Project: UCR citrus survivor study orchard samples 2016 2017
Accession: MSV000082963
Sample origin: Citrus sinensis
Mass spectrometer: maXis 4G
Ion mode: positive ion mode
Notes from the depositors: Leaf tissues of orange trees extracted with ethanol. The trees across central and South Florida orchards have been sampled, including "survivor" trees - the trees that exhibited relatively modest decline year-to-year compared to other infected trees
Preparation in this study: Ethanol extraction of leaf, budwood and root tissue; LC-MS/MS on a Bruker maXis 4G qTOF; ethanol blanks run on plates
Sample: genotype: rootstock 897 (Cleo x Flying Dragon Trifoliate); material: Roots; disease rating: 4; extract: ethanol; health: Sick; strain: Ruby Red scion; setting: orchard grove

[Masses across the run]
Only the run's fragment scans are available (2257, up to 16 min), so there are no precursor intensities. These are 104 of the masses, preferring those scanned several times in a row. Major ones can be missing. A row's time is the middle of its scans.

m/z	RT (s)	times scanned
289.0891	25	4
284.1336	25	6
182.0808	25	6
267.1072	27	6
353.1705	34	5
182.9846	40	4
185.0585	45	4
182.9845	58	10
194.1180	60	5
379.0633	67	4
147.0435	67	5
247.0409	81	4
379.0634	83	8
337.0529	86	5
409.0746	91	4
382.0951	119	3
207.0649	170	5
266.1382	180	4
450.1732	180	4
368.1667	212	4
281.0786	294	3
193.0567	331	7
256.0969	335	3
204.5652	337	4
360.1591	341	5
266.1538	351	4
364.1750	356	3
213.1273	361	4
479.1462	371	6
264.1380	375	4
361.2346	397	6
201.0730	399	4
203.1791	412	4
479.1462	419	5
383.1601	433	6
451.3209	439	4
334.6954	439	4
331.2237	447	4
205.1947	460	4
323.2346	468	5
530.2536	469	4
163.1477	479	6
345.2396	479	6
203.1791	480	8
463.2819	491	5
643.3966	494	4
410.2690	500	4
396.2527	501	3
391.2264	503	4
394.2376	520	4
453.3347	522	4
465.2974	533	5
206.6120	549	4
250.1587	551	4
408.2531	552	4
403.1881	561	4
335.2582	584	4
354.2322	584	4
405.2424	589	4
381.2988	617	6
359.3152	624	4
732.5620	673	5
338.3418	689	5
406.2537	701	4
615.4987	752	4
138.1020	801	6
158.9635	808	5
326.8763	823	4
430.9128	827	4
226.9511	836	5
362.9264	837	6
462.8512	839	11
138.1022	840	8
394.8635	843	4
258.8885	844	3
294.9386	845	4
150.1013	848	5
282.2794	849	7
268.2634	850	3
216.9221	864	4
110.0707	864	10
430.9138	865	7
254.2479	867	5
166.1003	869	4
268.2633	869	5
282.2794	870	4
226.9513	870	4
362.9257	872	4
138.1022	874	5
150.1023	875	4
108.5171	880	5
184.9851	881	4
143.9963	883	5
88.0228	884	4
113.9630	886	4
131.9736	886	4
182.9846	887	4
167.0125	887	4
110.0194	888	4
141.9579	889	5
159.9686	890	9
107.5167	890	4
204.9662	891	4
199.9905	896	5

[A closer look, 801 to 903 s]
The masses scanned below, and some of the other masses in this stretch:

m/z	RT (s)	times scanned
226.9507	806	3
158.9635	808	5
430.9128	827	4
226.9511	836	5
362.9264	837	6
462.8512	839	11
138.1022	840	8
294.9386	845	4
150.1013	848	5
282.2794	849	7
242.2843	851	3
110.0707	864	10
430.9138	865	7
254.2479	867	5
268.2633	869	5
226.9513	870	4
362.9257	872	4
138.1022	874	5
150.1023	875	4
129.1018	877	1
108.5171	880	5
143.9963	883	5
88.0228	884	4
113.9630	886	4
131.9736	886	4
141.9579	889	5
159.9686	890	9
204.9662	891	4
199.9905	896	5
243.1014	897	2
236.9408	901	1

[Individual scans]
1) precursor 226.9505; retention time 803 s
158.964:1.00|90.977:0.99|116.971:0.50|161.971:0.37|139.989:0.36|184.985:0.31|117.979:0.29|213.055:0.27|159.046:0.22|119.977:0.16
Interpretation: Reads as salt cluster ion. A better scan would help confirm this.

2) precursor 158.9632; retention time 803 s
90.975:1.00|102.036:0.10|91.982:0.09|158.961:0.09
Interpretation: Reads as salt cluster ion. A better scan would help confirm this.

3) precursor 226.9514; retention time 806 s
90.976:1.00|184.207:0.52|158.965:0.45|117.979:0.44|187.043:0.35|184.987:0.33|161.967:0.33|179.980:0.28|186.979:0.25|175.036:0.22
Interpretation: Reads as salt cluster ion. A better scan would help confirm this.

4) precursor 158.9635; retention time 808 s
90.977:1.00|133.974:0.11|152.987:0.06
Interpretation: Reads as salt cluster ion. A better scan would help confirm this.

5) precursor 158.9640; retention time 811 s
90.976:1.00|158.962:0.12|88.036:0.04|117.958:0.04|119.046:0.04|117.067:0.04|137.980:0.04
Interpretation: Reads as salt cluster ion.

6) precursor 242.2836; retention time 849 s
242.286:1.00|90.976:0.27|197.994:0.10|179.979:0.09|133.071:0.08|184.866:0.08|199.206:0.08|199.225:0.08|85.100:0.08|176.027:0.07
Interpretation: Fragments with one fitting formula: 85.100 C6H13+.

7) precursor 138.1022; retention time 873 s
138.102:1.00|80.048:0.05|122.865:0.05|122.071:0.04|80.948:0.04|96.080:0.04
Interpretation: Ion C7H12N3+, likely [M+H]+ of C7H11N3; structure open.
Candidates for C7H11N3 [M+H]+, with the chance of each: 6-methyl-1,4,5,6-tetrahydrocyclopenta[d]pyrazol-3-amine, CC1CCc2c(N)n[nH]c21 (0.15) | 3-tert-butyl-1,2,4-triazacyclohexa-3,5,6-triene, CC(C)(C)C1=NC=C=NN1 (0.05) | 4-propan-2-ylpyrimidin-2-amine, CC(C)c1ccnc(N)n1 (0.04) | 4,5,6-trimethylpyrimidin-2-amine, Cc1nc(N)nc(C)c1C (0.04) | none of these (0.72)

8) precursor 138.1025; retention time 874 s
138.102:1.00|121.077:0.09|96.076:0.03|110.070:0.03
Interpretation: Assigned product ions: 121.077 C7H9N2+, 110.070 C5H8N3+. Ion C7H12N3+, likely [M+H]+ of C7H11N3; structure open.
Candidates for C7H11N3 [M+H]+, with the chance of each: 3-methyl-4-propan-2-ylidene-1H-pyrazol-5-imine, CC1=NNC(=N)C1=C(C)C (0.14) | 4,5,6,7-tetrahydro-1H-indazol-5-amine, NC1CCc2[nH]ncc2C1 (0.04) | none of these (0.82)

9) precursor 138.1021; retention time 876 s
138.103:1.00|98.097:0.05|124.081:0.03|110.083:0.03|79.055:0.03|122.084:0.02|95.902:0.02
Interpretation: Assigned ions: 98.097 C6H12N+, 79.055 C6H7+. Ion C7H12N3+, likely [M+H]+ of C7H11N3; structure open.
Candidates for C7H11N3 [M+H]+, with the chance of each: 2,4,6-triaminotoluene, Cc1c(N)cc(N)cc1N (0.13) | C=[N+]1[N-]C2(CC2)N=C1CC (0.03) | none of these (0.84)

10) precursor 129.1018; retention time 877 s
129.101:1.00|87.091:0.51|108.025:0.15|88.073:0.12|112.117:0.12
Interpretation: Ion C6H13N2O+, likely [M+H]+ of C6H12N2O; structure open.
Candidates for C6H12N2O [M+H]+, with the chance of each: 1-Acetylpiperazine, CC(=O)N1CCNCC1 (0.28) | N-[2-(aziridin-1-yl)ethyl]acetamide, CC(=O)NCCN1CC1 (0.04) | none of these (0.68)

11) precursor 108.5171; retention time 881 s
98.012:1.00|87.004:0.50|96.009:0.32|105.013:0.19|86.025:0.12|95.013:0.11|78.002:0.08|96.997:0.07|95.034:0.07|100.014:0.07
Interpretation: Unassigned.

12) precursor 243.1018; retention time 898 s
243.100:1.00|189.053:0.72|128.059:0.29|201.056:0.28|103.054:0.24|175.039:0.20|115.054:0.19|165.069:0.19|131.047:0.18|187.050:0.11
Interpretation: Peaks explained: 189.053 C11H9O3+, 175.039 C10H7O3+, 103.054 C8H7+. Ion formula C15H15O3+; adduct and structure open. Likely class: Coumarins and derivatives.

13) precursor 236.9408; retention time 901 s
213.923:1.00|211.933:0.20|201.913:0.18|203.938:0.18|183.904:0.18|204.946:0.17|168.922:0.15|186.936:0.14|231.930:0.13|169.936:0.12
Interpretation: Reads as inorganic or metal-containing ion. A better scan would help confirm this.

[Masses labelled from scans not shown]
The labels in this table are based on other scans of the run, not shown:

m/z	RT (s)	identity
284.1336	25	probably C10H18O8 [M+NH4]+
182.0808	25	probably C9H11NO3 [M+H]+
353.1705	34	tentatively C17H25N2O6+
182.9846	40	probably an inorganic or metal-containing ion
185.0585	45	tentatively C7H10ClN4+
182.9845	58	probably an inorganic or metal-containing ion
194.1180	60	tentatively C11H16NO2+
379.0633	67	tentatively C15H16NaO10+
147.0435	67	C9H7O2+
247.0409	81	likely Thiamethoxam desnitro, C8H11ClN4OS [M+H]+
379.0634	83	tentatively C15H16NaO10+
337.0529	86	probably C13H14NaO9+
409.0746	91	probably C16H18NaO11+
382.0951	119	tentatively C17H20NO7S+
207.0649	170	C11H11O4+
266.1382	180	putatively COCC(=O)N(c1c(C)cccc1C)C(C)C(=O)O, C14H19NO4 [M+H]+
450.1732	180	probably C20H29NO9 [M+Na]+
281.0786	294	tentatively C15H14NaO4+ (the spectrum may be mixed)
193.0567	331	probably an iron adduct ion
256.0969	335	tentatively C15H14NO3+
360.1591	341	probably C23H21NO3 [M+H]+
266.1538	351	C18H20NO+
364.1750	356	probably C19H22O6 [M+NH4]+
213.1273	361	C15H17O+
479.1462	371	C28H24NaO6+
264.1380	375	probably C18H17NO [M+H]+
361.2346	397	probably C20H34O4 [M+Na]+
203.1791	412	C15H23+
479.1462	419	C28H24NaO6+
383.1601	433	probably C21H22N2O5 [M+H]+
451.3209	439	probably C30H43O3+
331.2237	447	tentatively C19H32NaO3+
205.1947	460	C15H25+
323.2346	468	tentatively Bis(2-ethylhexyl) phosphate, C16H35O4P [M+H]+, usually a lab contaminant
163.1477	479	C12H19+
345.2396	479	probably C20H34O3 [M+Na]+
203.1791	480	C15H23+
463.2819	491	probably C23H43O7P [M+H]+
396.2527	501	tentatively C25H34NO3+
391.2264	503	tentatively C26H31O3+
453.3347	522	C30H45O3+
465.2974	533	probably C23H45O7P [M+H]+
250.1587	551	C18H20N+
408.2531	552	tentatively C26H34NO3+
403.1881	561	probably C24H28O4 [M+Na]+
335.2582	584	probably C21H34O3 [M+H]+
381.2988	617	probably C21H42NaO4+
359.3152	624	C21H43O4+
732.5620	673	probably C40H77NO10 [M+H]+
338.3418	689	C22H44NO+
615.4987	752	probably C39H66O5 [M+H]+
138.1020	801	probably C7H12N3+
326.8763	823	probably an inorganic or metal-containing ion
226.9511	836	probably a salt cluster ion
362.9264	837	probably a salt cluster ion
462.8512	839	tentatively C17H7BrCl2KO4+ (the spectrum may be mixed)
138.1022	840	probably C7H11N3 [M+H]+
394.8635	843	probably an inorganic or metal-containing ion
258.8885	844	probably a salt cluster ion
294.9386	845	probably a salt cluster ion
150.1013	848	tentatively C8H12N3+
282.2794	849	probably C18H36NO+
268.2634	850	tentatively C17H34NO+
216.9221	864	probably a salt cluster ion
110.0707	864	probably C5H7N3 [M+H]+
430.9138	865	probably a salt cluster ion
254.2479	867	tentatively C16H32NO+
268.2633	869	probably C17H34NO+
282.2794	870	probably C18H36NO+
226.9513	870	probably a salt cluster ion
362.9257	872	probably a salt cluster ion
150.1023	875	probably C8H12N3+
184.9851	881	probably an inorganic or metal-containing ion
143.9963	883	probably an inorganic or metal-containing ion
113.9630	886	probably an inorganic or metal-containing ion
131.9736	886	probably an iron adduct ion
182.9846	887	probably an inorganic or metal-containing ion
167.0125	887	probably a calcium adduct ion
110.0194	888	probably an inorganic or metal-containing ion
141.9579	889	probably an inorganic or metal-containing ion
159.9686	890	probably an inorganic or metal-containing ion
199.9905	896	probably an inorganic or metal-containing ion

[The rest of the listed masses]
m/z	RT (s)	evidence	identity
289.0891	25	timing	probably [M+Na]+ of the molecule that gives 284.1336 (C10H18O8)
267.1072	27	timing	probably [M+H]+ of the molecule that gives 284.1336 (C10H18O8)
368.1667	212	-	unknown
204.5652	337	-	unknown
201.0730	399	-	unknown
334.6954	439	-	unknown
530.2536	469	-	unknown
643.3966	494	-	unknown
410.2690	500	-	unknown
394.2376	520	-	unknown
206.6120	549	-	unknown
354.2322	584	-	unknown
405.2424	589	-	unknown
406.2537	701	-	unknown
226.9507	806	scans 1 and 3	probably a salt cluster ion
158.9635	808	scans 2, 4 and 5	probably a salt cluster ion
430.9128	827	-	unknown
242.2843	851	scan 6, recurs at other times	unknown (perhaps background, or a peak's tail)
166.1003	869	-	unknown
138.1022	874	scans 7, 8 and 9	probably C7H11N3 [M+H]+
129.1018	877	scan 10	probably C6H12N2O [M+H]+
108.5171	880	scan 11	unknown
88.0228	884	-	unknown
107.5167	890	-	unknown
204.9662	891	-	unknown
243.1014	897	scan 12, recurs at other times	C15H15O3+ (perhaps background, or a peak's tail)
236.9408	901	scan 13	probably an inorganic or metal-containing ion

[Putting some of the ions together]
- At 25 s, 3 masses probably come from one molecule, C10H18O8: 284.1336 [M+NH4]+, 267.1072 [M+H]+ and 289.0891 [M+Na]+.